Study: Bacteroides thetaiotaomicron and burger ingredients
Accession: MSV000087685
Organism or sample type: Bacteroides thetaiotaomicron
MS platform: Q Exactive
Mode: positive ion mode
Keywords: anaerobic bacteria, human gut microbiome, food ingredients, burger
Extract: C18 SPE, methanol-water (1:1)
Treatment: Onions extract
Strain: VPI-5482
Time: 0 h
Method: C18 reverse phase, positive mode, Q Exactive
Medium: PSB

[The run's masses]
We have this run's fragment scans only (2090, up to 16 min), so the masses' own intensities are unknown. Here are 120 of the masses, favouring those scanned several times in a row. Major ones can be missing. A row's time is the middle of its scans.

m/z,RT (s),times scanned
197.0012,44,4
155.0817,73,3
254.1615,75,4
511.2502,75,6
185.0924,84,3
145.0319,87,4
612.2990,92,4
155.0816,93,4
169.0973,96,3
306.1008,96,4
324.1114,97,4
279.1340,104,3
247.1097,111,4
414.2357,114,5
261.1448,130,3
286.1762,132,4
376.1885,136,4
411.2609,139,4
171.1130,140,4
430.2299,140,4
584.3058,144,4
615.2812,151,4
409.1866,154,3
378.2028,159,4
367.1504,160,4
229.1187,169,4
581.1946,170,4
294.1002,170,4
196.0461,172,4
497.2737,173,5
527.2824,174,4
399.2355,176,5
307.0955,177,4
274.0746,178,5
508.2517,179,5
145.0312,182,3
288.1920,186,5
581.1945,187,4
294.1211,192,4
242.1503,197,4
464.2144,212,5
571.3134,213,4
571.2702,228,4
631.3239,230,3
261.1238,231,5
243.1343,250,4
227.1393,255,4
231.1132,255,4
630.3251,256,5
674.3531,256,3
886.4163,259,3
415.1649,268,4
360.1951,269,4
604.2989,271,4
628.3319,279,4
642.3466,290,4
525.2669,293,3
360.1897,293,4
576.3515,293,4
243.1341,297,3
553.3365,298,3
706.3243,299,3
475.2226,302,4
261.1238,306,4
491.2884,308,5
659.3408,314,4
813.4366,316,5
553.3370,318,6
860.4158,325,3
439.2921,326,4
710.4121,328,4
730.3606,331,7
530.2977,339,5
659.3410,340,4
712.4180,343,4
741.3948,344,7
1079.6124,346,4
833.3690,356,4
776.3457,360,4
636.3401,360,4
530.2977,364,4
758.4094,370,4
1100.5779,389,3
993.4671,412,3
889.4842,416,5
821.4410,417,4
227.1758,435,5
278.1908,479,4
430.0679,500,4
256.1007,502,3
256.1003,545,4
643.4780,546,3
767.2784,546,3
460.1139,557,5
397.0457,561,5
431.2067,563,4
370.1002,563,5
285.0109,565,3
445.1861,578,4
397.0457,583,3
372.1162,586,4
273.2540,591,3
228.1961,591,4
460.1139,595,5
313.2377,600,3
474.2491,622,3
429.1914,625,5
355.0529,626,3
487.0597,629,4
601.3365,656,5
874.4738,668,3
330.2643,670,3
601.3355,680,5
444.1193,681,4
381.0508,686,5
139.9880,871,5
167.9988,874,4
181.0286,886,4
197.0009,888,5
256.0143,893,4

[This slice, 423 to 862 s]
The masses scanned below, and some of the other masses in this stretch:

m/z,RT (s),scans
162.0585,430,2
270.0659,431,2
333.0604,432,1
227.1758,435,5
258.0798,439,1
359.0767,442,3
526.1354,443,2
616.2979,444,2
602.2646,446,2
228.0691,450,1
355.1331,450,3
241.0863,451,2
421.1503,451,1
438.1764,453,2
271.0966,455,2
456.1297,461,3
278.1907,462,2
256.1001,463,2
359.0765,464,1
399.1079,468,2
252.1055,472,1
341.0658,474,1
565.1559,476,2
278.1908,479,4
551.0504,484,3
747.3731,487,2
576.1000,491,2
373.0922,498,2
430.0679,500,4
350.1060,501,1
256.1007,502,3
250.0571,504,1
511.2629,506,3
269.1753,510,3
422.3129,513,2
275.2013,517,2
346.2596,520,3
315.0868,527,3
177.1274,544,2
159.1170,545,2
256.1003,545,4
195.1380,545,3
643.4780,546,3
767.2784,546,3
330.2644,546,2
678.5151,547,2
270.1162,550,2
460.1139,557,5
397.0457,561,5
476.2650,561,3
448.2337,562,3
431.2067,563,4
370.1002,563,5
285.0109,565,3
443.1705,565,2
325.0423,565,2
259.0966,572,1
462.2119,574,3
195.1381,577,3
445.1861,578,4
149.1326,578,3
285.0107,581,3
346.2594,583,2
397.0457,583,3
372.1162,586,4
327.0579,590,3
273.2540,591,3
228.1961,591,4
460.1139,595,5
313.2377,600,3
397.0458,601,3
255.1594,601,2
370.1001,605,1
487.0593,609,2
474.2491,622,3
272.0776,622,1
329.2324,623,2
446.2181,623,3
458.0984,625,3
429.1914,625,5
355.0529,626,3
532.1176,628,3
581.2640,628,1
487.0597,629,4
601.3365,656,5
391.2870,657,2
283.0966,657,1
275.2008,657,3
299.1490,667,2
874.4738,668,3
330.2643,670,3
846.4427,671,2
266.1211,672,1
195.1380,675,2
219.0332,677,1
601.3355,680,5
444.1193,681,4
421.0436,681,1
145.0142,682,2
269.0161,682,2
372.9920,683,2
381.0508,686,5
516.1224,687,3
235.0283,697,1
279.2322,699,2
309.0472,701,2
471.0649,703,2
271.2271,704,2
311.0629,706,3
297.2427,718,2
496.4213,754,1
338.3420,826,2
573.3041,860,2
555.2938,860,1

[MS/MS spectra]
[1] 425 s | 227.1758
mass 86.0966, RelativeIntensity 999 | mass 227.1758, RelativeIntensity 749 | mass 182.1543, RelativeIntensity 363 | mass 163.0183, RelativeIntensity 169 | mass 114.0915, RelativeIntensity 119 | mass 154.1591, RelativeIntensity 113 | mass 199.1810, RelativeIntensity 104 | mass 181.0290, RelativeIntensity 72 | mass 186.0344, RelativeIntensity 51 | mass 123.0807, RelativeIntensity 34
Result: Ion formula C12H23N2O2+; adduct and structure open. Likely class: Carboxylic acids and derivatives.
Peaks: 86.0966: C5H12N+ (loss of C7H11NO2); 114.0915: C6H12NO+ (loss of C6H11NO); 154.1591: C10H20N+ (loss of C2H3NO2); 182.1543: C11H20NO+ (loss of CH3NO); 199.1810: C11H23N2O+ (loss of CO); 227.1758: C12H23N2O2+ precursor

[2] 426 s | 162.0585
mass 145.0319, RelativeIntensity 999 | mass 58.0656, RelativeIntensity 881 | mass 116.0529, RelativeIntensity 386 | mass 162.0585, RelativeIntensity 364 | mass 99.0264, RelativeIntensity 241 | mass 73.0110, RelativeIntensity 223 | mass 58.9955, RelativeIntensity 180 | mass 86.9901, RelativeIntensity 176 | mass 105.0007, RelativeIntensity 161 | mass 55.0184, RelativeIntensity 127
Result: Ion formula C6H12NO2S+; adduct and structure open. Likely class: Carboxylic acids and derivatives.
Peaks: 55.0184: C3H3O+ (loss of C3H9NOS); 58.0656: C3H8N+ (loss of C3H4O2S); 58.9955: C2H3S+ (loss of C4H9NO2); 73.0110: C3H5S+ (loss of C3H7NO2); 86.9901: C3H3OS+ (loss of C3H9NO); 99.0264: C5H7S+ (loss of CH5NO2); 105.0007: C3H5O2S+ (loss of C3H7N); 116.0529: C5H10NS+ (loss of CH2O2); 145.0319: C6H9O2S+ (loss of NH3); 162.0585: C6H12NO2S+ precursor

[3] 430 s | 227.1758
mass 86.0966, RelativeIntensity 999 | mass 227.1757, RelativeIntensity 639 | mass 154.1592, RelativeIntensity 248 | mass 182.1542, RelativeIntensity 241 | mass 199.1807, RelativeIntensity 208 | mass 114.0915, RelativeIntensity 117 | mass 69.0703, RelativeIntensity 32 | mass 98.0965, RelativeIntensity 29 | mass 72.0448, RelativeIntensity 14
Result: Ion formula C12H23N2O2+; adduct and structure open. Likely class: Carboxylic acids and derivatives.
Peaks: 86.0966: C5H12N+ (loss of C7H11NO2); 114.0915: C6H12NO+ (loss of C6H11NO); 154.1592: C10H20N+ (loss of C2H3NO2); 182.1542: C11H20NO+ (loss of CH3NO); 199.1807: C11H23N2O+ (loss of CO); 227.1757: C12H23N2O2+ precursor

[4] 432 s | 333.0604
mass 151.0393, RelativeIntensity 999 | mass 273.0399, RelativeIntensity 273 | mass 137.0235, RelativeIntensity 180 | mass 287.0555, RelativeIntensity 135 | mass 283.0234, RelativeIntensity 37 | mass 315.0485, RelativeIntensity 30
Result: Ion formula C16H13O8+; adduct and structure open.
Possible structures for C16H12O8 [M+H]+ (probability): COC(=O)C12Oc3cccc(O)c3C(=O)C1=C(O)OC=C(C)C2=O (0.36); Xanthepinone, COC(=O)C1(O)C(=O)C(C)=COc2oc3cccc(O)c3c(=O)c21 (0.09); COC1(C(=O)c2ccc(O)c(O)c2)Oc2cc(O)cc(O)c2C1=O (0.07); COC(=O)C1=C(O)C2(OC=C(C)C2=O)C(=O)c2c(O)cccc2O1 (0.05); none of these (0.43)
Peaks: 137.0235: C7H5O3+ (loss of C9H8O5); 151.0393: C8H7O3+ (loss of C8H6O5); 273.0399: C14H9O6+ (loss of C2H4O2); 287.0555: C15H11O6+ (loss of CH2O2)

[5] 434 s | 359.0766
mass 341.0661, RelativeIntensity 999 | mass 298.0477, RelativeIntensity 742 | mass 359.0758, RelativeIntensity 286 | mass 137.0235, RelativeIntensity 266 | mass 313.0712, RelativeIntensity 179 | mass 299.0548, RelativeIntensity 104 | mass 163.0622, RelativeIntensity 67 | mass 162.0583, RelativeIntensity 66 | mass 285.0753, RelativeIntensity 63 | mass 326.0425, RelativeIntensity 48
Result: Likely formula C18H14O8 ([M+H]+, ion C18H15O8+).
Peaks: 137.0235: C7H5O3+; 285.0753: C16H13O5+ (loss of C2H2O3); 298.0477: C16H10O6+•; 299.0548: C16H11O6+ (loss of C2H4O2); 313.0712: C17H13O6+ (loss of CH2O2); 341.0661: C18H13O7+ (loss of H2O); 359.0758: C18H15O8+ precursor

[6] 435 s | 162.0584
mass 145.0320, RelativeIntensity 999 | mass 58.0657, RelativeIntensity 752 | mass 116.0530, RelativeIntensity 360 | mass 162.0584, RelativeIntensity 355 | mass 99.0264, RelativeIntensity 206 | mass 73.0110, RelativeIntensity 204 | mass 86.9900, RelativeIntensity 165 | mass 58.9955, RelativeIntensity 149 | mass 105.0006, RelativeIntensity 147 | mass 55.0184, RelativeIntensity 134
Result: Ion formula C6H12NO2S+; adduct and structure open. Likely class: Carboxylic acids and derivatives.
Peaks: 55.0184: C3H3O+ (loss of C3H9NOS); 58.0657: C3H8N+ (loss of C3H4O2S); 58.9955: C2H3S+ (loss of C4H9NO2); 73.0110: C3H5S+ (loss of C3H7NO2); 86.9900: C3H3OS+ (loss of C3H9NO); 99.0264: C5H7S+ (loss of CH5NO2); 105.0006: C3H5O2S+ (loss of C3H7N); 116.0530: C5H10NS+ (loss of CH2O2); 145.0320: C6H9O2S+ (loss of NH3); 162.0584: C6H12NO2S+ precursor

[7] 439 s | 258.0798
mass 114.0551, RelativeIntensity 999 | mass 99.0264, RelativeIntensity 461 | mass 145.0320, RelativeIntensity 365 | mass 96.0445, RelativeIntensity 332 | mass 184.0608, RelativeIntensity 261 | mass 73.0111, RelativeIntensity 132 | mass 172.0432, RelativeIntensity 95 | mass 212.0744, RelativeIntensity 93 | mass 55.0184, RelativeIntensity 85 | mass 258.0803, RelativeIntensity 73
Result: Best ion formula, uncertain: C11H16NO4S+. Likely class: Carboxylic acids and derivatives.
Peaks: 55.0184: C3H3O+; 73.0111: C3H5S+ (loss of C8H11NO4); 96.0445: C5H6NO+ (loss of C6H10O3S); 99.0264: C5H7S+ (loss of C6H9NO4); 114.0551: C5H8NO2+ (loss of C6H8O2S); 145.0320: C6H9O2S+ (loss of C5H7NO2); 172.0432: C7H10NO2S+ (loss of C4H6O2); 184.0608: C8H10NO4+ (loss of C3H6S); 212.0744: C10H14NO2S+ (loss of CH2O2); 258.0803: C11H16NO4S+ precursor

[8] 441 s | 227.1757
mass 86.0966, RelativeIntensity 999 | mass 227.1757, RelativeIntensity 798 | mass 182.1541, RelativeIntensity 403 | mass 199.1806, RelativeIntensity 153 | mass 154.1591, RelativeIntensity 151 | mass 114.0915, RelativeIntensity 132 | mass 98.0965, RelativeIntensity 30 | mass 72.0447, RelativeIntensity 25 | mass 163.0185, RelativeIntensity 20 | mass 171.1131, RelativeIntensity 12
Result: Ion formula C12H23N2O2+; adduct and structure open. Likely class: Carboxylic acids and derivatives.
Peaks: 86.0966: C5H12N+ (loss of C7H11NO2); 114.0915: C6H12NO+ (loss of C6H11NO); 154.1591: C10H20N+ (loss of C2H3NO2); 182.1541: C11H20NO+ (loss of CH3NO); 199.1806: C11H23N2O+ (loss of CO); 227.1757: C12H23N2O2+ precursor

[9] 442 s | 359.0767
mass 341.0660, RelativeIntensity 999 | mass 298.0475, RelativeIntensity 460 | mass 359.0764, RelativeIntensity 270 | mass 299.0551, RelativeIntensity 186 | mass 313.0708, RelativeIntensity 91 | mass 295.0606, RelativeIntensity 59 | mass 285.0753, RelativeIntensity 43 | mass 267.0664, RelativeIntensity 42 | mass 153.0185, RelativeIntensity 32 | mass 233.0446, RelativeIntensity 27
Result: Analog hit: 7,9-dimethoxy-6-(4-methoxyphenyl)-[1,3]dioxolo[4,5-g]chromen-8-one | COc1ccc(-c2oc3cc4c(c(OC)c3c(=O)c2OC)OCO4)cc1 | [M+H]+ | delta +1.9793 | +O -CH2. Ion C18H15O8+, neutral C18H14O8. The formula is firmer than the structure.
Peaks: 267.0664: C16H11O4+ (loss of C2H4O4); 285.0753: C16H13O5+ (loss of C2H2O3); 295.0606: C17H11O5+ (loss of CH2O2 + H2O); 298.0475: C16H10O6+•; 299.0551: C16H11O6+ (loss of C2H4O2); 313.0708: C17H13O6+ (loss of CH2O2); 341.0660: C18H13O7+ (loss of H2O); 359.0764: C18H15O8+ precursor

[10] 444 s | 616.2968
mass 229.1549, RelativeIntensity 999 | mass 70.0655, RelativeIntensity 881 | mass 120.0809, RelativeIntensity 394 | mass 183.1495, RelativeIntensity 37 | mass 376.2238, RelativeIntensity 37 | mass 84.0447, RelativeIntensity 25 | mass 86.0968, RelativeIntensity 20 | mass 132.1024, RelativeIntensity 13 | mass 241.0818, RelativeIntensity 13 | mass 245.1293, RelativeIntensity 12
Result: Likely formula C30H41N5O9 ([M+H]+, ion C30H42N5O9+).
Possible structures for C30H41N5O9 [M+H]+ (probability): CCC(C)C(NC(=O)C1CCCN1C(=O)C(Cc1ccccc1)NC(=O)C(CCC(=O)O)NC(=O)C1CCC(=O)N1)C(=O)O (in silico) (0.12); CC(C)CC(NC(=O)C1CCCN1C(=O)C(Cc1ccccc1)NC(=O)C(CCC(=O)O)NC(=O)C1CCC(=O)N1)C(=O)O (in silico) (0.09); none of these (0.79)
Peaks: 70.0655: C4H8N+; 120.0809: C8H10N+; 229.1549: C11H21N2O3+

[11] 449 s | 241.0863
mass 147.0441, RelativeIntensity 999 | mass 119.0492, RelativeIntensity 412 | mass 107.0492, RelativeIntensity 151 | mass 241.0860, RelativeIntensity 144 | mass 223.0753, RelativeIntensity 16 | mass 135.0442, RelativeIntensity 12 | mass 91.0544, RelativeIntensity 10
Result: Ion formula C15H13O3+; adduct and structure open.
Peaks: 107.0492: C7H7O+ (loss of C8H6O2); 119.0492: C8H7O+ (loss of C7H6O2); 147.0441: C9H7O2+ (loss of C6H6O); 241.0860: C15H13O3+ precursor

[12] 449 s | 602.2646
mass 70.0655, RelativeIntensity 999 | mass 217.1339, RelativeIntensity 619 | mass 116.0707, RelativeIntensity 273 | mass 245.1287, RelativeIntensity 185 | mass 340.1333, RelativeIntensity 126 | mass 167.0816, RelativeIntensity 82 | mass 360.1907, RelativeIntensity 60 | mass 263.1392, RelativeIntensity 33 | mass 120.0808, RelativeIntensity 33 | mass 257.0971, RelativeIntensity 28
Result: Likely formula C29H39N5O7S ([M+H]+, ion C29H40N5O7S+).
Possible structures for C29H39N5O7S [M+H]+ (probability): CSCCC(NC(=O)C1CCC(=O)N1)C(=O)N1CCCC1C(=O)NC(Cc1ccccc1)C(=O)N1CCCC1C(=O)O (in silico) (0.21); none of these (0.79)
Peaks: 70.0655: C4H8N+; 116.0707: C5H10NO2+; 167.0816: C8H11N2O2+; 217.1339: C13H17N2O+; 245.1287: C14H17N2O2+; 340.1333: C15H22N3O4S+; 360.1907: C11H30N5O6S+

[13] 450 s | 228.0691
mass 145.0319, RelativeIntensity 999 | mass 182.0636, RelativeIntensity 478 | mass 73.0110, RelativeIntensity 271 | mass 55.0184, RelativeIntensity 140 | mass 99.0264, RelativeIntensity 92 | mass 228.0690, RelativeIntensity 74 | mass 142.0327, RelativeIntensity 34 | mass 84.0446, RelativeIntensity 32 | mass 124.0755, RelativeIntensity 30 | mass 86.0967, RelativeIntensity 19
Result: Ion formula C10H14NO3S+; adduct and structure open. Likely class: Carboxylic acids and derivatives.
Possible structures for C10H13NO3S [M+H]+ (probability): C=CCSCC(NC(=O)C#CC)C(=O)O (in silico) (0.13); none of these (0.87)
Peaks: 55.0184: C3H3O+ (loss of C7H11NO2S); 73.0110: C3H5S+ (loss of C7H9NO3); 99.0264: C5H7S+ (loss of C5H7NO3); 145.0319: C6H9O2S+ (loss of C4H5NO); 182.0636: C9H12NOS+ (loss of CH2O2); 228.0690: C10H14NO3S+ precursor

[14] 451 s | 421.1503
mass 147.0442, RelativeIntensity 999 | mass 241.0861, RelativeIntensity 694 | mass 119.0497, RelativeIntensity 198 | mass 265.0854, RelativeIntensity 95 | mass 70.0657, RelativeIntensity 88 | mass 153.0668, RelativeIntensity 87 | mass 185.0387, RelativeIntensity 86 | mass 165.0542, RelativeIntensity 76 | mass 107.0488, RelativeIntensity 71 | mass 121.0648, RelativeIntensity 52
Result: Likely formula C21H24O9 ([M+H]+, ion C21H25O9+).
Peaks: 107.0488: C7H7O+; 119.0497: C8H7O+; 121.0648: C8H9O+; 147.0442: C9H7O2+; 165.0542: C9H9O3+; 241.0861: C15H13O3+ (loss of C6H12O6)

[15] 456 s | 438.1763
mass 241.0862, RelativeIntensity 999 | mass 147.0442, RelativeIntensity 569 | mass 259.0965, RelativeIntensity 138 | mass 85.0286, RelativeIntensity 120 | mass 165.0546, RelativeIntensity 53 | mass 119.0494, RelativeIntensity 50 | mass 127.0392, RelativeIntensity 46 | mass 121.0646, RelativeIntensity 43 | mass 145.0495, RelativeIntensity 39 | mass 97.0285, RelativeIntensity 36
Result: Appears at about the same time as scan 14, and together they fit one molecule, C21H24O9, as [M+H]+ there and [M+NH4]+ here. The ion is then C21H28NO9+.
Peaks: 85.0286: C4H5O2+; 119.0494: C8H7O+; 121.0646: C8H9O+; 127.0392: C6H7O3+; 147.0442: C9H7O2+; 165.0546: C9H9O3+; 241.0862: C15H13O3+ (loss of C6H15NO6); 259.0965: C15H15O4+ (loss of C6H13NO5)

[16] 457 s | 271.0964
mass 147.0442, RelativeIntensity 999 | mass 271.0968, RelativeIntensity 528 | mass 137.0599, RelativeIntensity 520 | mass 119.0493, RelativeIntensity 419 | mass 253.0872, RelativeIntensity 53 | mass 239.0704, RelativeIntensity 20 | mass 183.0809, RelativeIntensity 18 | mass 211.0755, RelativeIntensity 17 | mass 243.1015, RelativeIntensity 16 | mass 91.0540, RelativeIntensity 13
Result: Ion formula C16H15O4+; adduct and structure open.
Peaks: 119.0493: C8H7O+ (loss of C8H8O3); 137.0599: C8H9O2+ (loss of C8H6O2); 147.0442: C9H7O2+ (loss of C7H8O2); 253.0872: C16H13O3+ (loss of H2O); 271.0968: C16H15O4+ precursor

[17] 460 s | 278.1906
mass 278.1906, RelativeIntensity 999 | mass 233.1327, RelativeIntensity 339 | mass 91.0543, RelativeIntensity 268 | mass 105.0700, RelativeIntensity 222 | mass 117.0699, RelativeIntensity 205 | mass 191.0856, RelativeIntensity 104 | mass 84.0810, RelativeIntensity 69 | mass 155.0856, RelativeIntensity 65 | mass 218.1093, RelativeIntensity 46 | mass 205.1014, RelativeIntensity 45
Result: Neutral formula C20H23N ([M+H]+); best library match Amitriptyline, SMILES CN(C)CCC=C1c2ccccc2CCc2ccccc21.
Peaks: 84.0810: C5H10N+ (loss of C15H14); 91.0543: C7H7+ benzyl/tropylium; 105.0700: C8H9+ (loss of C12H15N); 117.0699: C9H9+ (loss of C11H15N); 155.0856: C12H11+ (loss of C8H13N); 191.0856: C15H11+ (loss of C5H13N); 205.1014: C16H13+ (loss of C4H11N); 218.1093: C17H14+•; 233.1327: C18H17+ (loss of C2H7N); 278.1906: C20H24N+ precursor

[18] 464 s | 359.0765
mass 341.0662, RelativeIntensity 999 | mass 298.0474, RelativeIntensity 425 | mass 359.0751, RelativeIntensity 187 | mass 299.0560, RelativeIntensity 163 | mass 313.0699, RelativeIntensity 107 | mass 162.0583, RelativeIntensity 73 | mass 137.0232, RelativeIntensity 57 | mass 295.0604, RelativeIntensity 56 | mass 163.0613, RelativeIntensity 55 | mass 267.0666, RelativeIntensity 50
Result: Likely formula C18H14O8 ([M+H]+, ion C18H15O8+).
Peaks: 137.0232: C7H5O3+; 295.0604: C17H11O5+ (loss of CH2O2 + H2O); 298.0474: C16H10O6+•; 299.0560: C16H11O6+ (loss of C2H4O2); 341.0662: C18H13O7+ (loss of H2O); 359.0751: C18H15O8+ precursor

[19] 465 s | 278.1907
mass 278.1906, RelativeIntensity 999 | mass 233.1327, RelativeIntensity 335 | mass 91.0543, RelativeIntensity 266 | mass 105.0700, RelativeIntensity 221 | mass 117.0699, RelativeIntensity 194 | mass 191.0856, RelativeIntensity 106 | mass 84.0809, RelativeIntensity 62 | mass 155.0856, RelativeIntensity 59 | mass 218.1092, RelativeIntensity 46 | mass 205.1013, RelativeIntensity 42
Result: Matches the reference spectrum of Amitriptyline. Formula C20H23N, ion [M+H]+, structure CN(C)CCC=C1c2ccccc2CCc2ccccc21. (Dibenzocycloheptenes).
Peaks: 84.0809: C5H10N+ (loss of C15H14); 91.0543: C7H7+ benzyl/tropylium; 105.0700: C8H9+ (loss of C12H15N); 117.0699: C9H9+ (loss of C11H15N); 155.0856: C12H11+ (loss of C8H13N); 191.0856: C15H11+ (loss of C5H13N); 205.1013: C16H13+ (loss of C4H11N); 218.1092: C17H14+•; 233.1327: C18H17+ (loss of C2H7N); 278.1906: C20H24N+ precursor

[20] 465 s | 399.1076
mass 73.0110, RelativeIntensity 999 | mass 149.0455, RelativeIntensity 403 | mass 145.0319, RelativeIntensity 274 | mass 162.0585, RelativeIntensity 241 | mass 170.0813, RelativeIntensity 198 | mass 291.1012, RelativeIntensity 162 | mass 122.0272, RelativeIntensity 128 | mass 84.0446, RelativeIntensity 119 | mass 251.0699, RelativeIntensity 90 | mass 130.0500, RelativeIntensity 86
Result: Best ion formula, uncertain: C14H27N2O5S3+. Likely class: Carboxylic acids and derivatives.
Possible structures for C14H26N2O5S3 [M+H]+ (probability): CCCSSC(CC)SCC(NC(=O)CCC(N)C(=O)O)C(=O)O (in silico) (0.17); none of these (0.83)
Peaks: 73.0110: C3H5S+; 84.0446: C4H6NO+; 122.0272: C3H8NO2S+; 130.0500: C5H8NO3+; 145.0319: C6H9O2S+; 162.0585: C6H12NO2S+; 170.0813: C8H12NO3+

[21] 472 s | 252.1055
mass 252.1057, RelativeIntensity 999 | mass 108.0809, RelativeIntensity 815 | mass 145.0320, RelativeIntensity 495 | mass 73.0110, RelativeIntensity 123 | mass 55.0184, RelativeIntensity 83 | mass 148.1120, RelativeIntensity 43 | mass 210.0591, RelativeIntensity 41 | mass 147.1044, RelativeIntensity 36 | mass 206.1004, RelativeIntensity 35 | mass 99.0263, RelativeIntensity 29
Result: Ion formula C13H18NO2S+; adduct and structure open. Likely class: Carboxylic acids and derivatives.
Peaks: 55.0184: C3H3O+ (loss of C10H15NOS); 73.0110: C3H5S+ (loss of C10H13NO2); 108.0809: C7H10N+ (loss of C6H8O2S); 145.0320: C6H9O2S+ (loss of C7H9N); 148.1120: C10H14N+ (loss of C3H4O2S); 206.1004: C12H16NS+ (loss of CH2O2); 210.0591: C10H12NO2S+ (loss of C3H6); 252.1057: C13H18NO2S+ precursor

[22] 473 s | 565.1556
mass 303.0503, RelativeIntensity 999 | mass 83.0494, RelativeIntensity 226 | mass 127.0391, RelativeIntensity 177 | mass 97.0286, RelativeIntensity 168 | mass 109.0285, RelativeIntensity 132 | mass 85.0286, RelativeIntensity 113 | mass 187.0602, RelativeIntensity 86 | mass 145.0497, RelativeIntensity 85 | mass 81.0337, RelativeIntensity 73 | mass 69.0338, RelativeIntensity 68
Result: Ion formula C26H29O14+; adduct and structure open. Likely class: Flavonoids.
Peaks: 69.0338: C4H5O+; 81.0337: C5H5O+; 83.0494: C5H7O+; 85.0286: C4H5O2+; 97.0286: C5H5O2+; 109.0285: C6H5O2+; 127.0391: C6H7O3+; 145.0497: C6H9O4+; 187.0602: C8H11O5+; 303.0503: C15H11O7+

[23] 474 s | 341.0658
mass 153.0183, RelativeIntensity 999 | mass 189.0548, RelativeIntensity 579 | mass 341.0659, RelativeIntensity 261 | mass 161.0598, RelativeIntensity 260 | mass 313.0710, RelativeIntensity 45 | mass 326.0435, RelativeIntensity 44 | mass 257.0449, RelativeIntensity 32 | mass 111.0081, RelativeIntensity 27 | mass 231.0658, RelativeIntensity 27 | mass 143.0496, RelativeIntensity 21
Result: Ion formula C18H13O7+; adduct and structure open.
Peaks: 153.0183: C7H5O4+ (loss of C11H8O3); 161.0598: C10H9O2+ (loss of C8H4O5); 189.0548: C11H9O3+ (loss of C7H4O4); 313.0710: C17H13O6+ (loss of CO); 341.0659: C18H13O7+ precursor

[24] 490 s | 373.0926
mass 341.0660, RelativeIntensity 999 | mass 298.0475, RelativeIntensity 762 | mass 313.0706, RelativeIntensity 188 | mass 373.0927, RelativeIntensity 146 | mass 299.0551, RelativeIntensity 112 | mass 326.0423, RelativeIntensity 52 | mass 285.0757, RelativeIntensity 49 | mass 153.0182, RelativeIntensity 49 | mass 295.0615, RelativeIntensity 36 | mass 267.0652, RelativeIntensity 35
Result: Likely formula C19H16O8 ([M+H]+, ion C19H17O8+).
Peaks: 153.0182: C7H5O4+; 285.0757: C16H13O5+ (loss of C3H4O3); 298.0475: C16H10O6+•; 299.0551: C16H11O6+ (loss of C3H6O2); 313.0706: C17H13O6+ (loss of C2H4O2); 341.0660: C18H13O7+ (loss of CH4O); 373.0927: C19H17O8+ precursor

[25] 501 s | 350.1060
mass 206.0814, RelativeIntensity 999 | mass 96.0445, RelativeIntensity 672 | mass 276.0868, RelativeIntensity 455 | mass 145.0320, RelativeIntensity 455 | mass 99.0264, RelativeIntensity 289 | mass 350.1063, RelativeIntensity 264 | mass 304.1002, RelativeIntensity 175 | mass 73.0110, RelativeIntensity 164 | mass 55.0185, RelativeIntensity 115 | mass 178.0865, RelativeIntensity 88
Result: Likely formula C17H19NO5S ([M+H]+, ion C17H20NO5S+).
Possible structures for C17H19NO5S [M+H]+ (probability): C=CCSCC(NCc1cc(=O)oc2c(C)c(O)ccc12)C(=O)O (in silico) (0.11); none of these (0.89)
Peaks: 55.0185: C3H3O+; 73.0110: C3H5S+; 96.0445: C5H6NO+; 99.0264: C5H7S+; 145.0320: C6H9O2S+; 178.0865: C10H12NO2+ (loss of C7H8O3S); 206.0814: C11H12NO3+ (loss of C6H8O2S); 276.0868: C14H14NO5+ (loss of C3H6S); 304.1002: C16H18NO3S+ (loss of CH2O2); 350.1063: C17H20NO5S+ precursor

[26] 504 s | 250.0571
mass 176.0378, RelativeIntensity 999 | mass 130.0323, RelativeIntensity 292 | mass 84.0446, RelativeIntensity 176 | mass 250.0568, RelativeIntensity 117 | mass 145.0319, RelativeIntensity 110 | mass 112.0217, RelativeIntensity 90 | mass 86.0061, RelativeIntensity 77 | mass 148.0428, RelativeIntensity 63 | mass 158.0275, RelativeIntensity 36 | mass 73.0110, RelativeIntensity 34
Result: C9H16NO3S2+ fits the precursor's mass; [M+H]+ of C9H15NO3S2. Structure not assigned.
Peaks: 84.0446: C4H6NO+ (loss of C5H10O2S2); 86.0061: C3H4NS+ (loss of C6H12O3S); 112.0217: C5H6NS+ (loss of C4H10O3S); 130.0323: C5H8NOS+ (loss of C4H8O2S); 145.0319: C6H9O2S+ (loss of C3H7NOS); 148.0428: C5H10NO2S+ (loss of C4H6OS); 176.0378: C6H10NO3S+ (loss of C3H6S); 250.0568: C9H16NO3S2+ precursor

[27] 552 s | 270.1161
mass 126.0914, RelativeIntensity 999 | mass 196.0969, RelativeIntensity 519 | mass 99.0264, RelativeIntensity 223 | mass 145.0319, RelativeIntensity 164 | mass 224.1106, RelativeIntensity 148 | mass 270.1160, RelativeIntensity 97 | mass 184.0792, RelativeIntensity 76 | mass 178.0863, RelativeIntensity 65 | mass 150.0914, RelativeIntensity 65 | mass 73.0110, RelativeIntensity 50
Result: Likely formula C13H19NO3S ([M+H]+, ion C13H20NO3S+). Likely class: Carboxylic acids and derivatives.
Peaks: 73.0110: C3H5S+ (loss of C10H15NO3); 99.0264: C5H7S+ (loss of C8H13NO3); 126.0914: C7H12NO+ (loss of C6H8O2S); 145.0319: C6H9O2S+ (loss of C7H11NO); 150.0914: C9H12NO+ (loss of C4H8O2S); 178.0863: C10H12NO2+ (loss of C3H8OS); 184.0792: C9H14NOS+ (loss of C4H6O2); 196.0969: C10H14NO3+ (loss of C3H6S); 224.1106: C12H18NOS+ (loss of CH2O2); 270.1160: C13H20NO3S+ precursor

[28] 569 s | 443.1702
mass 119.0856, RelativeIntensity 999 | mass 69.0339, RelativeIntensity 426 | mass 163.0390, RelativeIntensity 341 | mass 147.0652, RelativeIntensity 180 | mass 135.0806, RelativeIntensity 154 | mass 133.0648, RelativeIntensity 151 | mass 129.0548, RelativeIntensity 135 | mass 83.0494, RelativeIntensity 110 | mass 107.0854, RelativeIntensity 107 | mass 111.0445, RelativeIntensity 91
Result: Best formula C24H26O8 as [M+H]+; not identified further.
Peaks: 69.0339: C4H5O+; 83.0494: C5H7O+; 107.0854: C8H11+; 111.0445: C6H7O2+; 119.0856: C9H11+; 129.0548: C6H9O3+; 133.0648: C9H9O+; 135.0806: C9H11O+; 147.0652: C6H11O4+; 163.0390: C9H7O3+

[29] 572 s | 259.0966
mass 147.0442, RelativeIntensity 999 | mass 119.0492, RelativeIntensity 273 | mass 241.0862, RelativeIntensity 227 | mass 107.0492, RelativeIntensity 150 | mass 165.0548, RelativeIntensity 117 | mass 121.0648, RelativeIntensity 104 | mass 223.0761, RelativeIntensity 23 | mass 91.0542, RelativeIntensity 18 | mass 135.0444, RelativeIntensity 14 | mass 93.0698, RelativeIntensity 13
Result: Ion formula C15H15O4+; adduct and structure open. Likely class: Stilbenes.
Peaks: 107.0492: C7H7O+ (loss of C8H8O3); 119.0492: C8H7O+ (loss of C7H8O3); 121.0648: C8H9O+ (loss of C7H6O3); 147.0442: C9H7O2+ (loss of C6H8O2); 165.0548: C9H9O3+ (loss of C6H6O); 241.0862: C15H13O3+ (loss of H2O)

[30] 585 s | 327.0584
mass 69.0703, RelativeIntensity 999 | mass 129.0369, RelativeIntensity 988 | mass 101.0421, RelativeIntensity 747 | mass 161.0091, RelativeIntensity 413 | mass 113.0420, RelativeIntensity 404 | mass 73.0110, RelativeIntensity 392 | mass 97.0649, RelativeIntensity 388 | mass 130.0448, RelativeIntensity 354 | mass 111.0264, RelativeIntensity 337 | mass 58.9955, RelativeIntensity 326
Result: Small ions: 97.0649 C6H9O+, 69.0703 C5H9+. No formula scored well. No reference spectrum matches.

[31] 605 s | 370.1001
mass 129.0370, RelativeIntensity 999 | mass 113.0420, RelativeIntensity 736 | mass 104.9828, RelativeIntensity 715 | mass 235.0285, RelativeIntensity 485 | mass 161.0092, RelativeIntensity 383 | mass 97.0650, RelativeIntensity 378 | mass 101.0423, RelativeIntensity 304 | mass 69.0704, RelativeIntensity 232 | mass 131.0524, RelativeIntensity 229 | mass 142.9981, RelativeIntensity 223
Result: Small ions: 142.9981 C5H3O5+, 97.0650 C6H9O+, 69.0704 C5H9+. No formula scored well. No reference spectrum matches.

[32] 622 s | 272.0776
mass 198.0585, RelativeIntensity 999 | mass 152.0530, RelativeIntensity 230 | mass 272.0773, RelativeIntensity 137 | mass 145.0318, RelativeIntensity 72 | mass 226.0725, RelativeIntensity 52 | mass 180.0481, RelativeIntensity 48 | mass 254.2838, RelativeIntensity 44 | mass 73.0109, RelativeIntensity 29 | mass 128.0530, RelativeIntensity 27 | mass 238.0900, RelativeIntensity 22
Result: Likely formula C12H17NO2S2 ([M+H]+, ion C12H18NO2S2+).
Peaks: 145.0318: C6H9O2S+ (loss of C6H9NS); 152.0530: C8H10NS+ (loss of C4H8O2S); 180.0481: C9H10NOS+ (loss of C3H8OS); 198.0585: C9H12NO2S+ (loss of C3H6S); 226.0725: C11H16NS2+ (loss of CH2O2); 272.0773: C12H18NO2S2+ precursor

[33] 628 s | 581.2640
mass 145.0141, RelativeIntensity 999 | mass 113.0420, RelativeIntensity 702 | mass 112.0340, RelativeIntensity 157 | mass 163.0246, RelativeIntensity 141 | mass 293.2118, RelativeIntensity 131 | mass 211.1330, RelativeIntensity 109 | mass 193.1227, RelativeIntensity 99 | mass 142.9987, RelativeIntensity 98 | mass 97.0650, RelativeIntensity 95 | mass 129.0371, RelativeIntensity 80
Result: Small ions: 97.0650 C6H9O+. No formula scored well. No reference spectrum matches.

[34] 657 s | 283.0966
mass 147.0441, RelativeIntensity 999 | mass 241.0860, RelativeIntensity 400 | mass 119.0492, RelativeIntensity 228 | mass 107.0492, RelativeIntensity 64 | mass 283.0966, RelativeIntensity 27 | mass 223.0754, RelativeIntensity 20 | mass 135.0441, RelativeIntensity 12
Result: Ion formula C17H15O4+; adduct and structure open.
Peaks: 107.0492: C7H7O+ (loss of C10H8O3); 119.0492: C8H7O+ (loss of C9H8O3); 147.0441: C9H7O2+ (loss of C8H8O2); 241.0860: C15H13O3+ (loss of C2H2O); 283.0966: C17H15O4+ precursor

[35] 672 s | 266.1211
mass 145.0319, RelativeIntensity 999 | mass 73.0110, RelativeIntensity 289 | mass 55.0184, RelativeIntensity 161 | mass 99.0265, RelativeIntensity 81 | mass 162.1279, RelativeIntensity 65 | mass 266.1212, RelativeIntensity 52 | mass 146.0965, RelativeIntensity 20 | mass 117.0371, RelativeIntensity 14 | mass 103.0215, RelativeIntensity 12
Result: Best ion formula, uncertain: C14H20NO2S+.
Peaks: 55.0184: C3H3O+; 73.0110: C3H5S+ (loss of C11H15NO2); 99.0265: C5H7S+ (loss of C9H13NO2); 145.0319: C6H9O2S+ (loss of C8H11N); 162.1279: C11H16N+ (loss of C3H4O2S); 266.1212: C14H20NO2S+ precursor

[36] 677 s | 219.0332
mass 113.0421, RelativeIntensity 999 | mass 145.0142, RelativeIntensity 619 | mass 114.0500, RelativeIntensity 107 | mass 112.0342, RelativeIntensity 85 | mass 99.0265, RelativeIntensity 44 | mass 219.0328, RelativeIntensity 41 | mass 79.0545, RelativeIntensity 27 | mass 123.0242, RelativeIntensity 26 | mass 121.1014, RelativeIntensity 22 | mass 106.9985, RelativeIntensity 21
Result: Ion formula C9H15S3+; adduct and structure open.
Possible structures for C9H14S3 [M+H]+ (probability): 2-[(prop-2-enyldisulfanyl)methyl]-3,4-dihydro-2H-thiopyran, C=CCSSCC1CCC=CS1 (0.20); 3-[(prop-2-enyldisulfanyl)methyl]-3,4-dihydro-2H-thiopyran, C=CCSSCC1CC=CSC1 (0.04); none of these (0.76)
Peaks: 99.0265: C5H7S+ (loss of C4H8S2); 113.0421: C6H9S+ (loss of C3H6S2); 145.0142: C6H9S2+ (loss of C3H6S); 219.0328: C9H15S3+ precursor

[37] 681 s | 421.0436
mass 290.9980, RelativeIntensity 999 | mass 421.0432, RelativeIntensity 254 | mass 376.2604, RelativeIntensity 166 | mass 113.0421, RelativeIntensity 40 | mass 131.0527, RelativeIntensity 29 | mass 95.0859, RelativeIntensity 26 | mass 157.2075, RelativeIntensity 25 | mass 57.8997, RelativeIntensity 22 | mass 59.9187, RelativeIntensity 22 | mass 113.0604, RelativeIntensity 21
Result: Ranked ion formulas (unconfirmed): C15H17O12S+, score 0.80. If right, neutral C15H16O12S, [M+H]+. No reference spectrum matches.

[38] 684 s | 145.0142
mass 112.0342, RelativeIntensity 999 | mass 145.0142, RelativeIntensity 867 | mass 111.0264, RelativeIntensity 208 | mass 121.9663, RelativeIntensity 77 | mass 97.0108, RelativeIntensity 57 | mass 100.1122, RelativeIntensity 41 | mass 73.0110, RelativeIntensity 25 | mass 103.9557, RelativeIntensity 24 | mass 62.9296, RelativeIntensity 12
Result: Ion formula C6H9S2+; adduct and structure open.
Peaks: 97.0108: C5H5S+ (loss of CH4S); 111.0264: C6H7S+ (loss of H2S); 145.0142: C6H9S2+ precursor

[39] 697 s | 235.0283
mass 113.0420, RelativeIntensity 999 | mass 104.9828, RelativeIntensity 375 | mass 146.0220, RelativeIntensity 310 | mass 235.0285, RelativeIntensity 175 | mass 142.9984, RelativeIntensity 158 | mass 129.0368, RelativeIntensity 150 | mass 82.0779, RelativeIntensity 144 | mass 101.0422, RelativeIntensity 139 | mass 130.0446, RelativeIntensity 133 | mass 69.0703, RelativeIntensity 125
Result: Ion formula C9H15OS3+; adduct and structure open.
Peaks: 69.0703: C5H9+ (loss of C4H6OS3); 101.0422: C5H9S+ (loss of C4H6OS2); 104.9828: C3H5S2+ (loss of C6H10OS); 113.0420: C6H9S+ (loss of C3H6OS2); 129.0368: C6H9OS+ (loss of C3H6S2); 142.9984: C6H7S2+ (loss of C3H8OS); 235.0285: C9H15OS3+ precursor

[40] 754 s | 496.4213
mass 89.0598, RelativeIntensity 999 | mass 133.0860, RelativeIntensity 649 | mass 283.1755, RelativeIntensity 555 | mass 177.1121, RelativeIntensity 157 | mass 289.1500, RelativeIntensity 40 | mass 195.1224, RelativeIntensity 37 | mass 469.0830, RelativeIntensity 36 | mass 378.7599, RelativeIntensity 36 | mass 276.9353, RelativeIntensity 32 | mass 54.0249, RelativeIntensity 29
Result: Likely formula C26H54O7 ([M+NH4]+, ion C26H58NO7+). Likely class: Organooxygen compounds.
Peaks: 283.1755: C12H27O7+

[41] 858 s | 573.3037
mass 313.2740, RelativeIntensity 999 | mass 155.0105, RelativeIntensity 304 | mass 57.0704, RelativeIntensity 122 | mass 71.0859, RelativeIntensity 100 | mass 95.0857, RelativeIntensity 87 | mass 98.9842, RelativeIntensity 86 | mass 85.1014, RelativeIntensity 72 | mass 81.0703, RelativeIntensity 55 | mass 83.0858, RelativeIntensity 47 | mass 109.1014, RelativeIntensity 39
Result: Lipid LPI 16:0 (C25H49O12P, [M+H]+); chains and positions are not fixed.
Peaks: 57.0704: C4H9+; 71.0859: C5H11+; 81.0703: C6H9+; 83.0858: C6H11+; 85.1014: C6H13+; 95.0857: C7H11+; 98.9842: H4O4P+; 155.0105: C3H8O5P+; 313.2740: C19H37O3+

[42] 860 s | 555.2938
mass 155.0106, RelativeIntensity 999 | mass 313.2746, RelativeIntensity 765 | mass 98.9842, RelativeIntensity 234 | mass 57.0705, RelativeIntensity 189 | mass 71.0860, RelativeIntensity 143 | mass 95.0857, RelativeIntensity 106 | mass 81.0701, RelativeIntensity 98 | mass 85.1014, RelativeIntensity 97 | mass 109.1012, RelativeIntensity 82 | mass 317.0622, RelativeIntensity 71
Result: Appears at about the same time as scan 41, and the two masses fit one molecule, C25H49O12P, as [M+H]+ there and [M+H-H2O]+ here. Probably LPI 16:0, C25H49O12P, as [M+H-H2O]+.
Peaks: 57.0705: C4H9+; 71.0860: C5H11+; 81.0701: C6H9+; 85.1014: C6H13+; 95.0857: C7H11+; 98.9842: H4O4P+; 109.1012: C8H13+; 155.0106: C3H8O5P+; 313.2746: C19H37O3+

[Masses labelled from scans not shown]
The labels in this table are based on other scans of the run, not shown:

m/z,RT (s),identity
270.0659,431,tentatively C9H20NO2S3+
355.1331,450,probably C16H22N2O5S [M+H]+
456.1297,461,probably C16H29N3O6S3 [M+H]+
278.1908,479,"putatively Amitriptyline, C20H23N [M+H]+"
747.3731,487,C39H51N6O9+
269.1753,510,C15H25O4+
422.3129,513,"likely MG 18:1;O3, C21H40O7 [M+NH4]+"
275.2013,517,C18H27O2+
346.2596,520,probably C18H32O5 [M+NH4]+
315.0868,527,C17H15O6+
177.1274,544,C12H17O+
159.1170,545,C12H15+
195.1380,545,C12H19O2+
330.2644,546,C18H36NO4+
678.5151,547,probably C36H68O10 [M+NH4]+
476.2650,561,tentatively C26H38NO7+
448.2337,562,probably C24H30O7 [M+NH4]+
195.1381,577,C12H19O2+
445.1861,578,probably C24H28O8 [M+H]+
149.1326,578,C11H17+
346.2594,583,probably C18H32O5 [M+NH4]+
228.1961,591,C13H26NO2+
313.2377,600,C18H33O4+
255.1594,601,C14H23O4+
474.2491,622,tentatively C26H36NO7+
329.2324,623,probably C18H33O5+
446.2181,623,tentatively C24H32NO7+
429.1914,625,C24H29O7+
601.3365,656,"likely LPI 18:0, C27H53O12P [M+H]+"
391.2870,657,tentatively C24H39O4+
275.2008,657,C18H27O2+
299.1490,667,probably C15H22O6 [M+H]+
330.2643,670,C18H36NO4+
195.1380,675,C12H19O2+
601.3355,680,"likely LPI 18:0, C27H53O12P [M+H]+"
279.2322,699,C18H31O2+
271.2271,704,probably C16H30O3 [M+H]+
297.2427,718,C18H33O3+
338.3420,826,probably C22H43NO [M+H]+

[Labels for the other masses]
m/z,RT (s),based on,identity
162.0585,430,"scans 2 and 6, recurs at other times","C6H12NO2S+ (perhaps background, or a peak's tail)"
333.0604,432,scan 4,C16H13O8+
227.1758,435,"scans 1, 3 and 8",C12H23N2O2+
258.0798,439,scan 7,tentatively C11H16NO4S+
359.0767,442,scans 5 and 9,probably C18H14O8 [M+H]+
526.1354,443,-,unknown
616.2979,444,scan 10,probably C30H41N5O9 [M+H]+
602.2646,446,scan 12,probably C29H39N5O7S [M+H]+
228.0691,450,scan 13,C10H14NO3S+
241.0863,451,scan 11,C15H13O3+
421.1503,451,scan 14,probably C21H24O9 [M+H]+
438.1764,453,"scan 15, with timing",probably [M+NH4]+ of the molecule that gives 421.1503 (C21H24O9)
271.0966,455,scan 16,C16H15O4+
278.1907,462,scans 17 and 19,"putatively Amitriptyline, C20H23N [M+H]+"
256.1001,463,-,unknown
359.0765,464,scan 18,probably C18H14O8 [M+H]+
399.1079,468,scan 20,tentatively C14H27N2O5S3+
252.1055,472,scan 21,C13H18NO2S+
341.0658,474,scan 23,C18H13O7+
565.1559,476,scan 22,C26H29O14+
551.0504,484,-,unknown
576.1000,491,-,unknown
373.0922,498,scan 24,probably C19H16O8 [M+H]+
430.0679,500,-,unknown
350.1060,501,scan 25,probably C17H19NO5S [M+H]+
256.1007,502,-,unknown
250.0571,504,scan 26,probably C9H15NO3S2 [M+H]+
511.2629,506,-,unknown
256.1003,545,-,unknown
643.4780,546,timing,probably [M+H-H2O]+ of the molecule that gives 678.5151 (C36H68O10)
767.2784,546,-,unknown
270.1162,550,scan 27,probably C13H19NO3S [M+H]+
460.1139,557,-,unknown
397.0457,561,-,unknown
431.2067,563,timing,probably [M+H]+ of the molecule that gives 448.2337 (C24H30O7)
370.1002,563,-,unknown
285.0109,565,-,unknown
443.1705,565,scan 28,probably C24H26O8 [M+H]+
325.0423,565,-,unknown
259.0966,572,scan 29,C15H15O4+
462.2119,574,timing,probably [M+NH4]+ of the molecule that gives 445.1861 (C24H28O8)
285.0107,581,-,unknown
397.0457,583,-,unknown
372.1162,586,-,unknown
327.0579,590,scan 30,unknown
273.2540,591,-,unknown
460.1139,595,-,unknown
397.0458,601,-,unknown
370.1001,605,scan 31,unknown
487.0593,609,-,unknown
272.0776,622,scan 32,probably C12H17NO2S2 [M+H]+
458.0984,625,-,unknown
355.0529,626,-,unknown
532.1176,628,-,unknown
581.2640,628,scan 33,unknown
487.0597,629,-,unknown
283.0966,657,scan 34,C17H15O4+
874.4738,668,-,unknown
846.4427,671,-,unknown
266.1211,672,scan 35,tentatively C14H20NO2S+
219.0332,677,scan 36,C9H15S3+
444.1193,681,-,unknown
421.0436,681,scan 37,unknown
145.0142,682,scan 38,C6H9S2+
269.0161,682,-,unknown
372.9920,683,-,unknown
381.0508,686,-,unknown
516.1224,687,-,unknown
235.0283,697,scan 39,C9H15OS3+
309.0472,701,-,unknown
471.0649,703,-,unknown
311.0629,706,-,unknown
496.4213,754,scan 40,probably C26H54O7 [M+NH4]+
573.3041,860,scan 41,"LPI 16:0, C25H49O12P [M+H]+"
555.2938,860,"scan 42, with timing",probably [M+H-H2O]+ of the molecule that gives 573.3041 (LPI 16:0)

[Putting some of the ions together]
- At 451 s, 2 masses probably come from one molecule, C21H24O9: 421.1503 [M+H]+ and 438.1764 [M+NH4]+.
- At 547 s, 2 masses probably come from one molecule, C36H68O10: 678.5151 [M+NH4]+ and 643.4780 [M+H-H2O]+.
- At 562 s, 2 masses probably come from one molecule, C24H30O7: 448.2337 [M+NH4]+ and 431.2067 [M+H]+.
- At 578 s, 2 masses probably come from one molecule, C24H28O8: 445.1861 [M+H]+ and 462.2119 [M+NH4]+.
- At 860 s, 2 masses probably come from one molecule, LPI 16:0 (C25H49O12P): 573.3041 [M+H]+ and 555.2938 [M+H-H2O]+.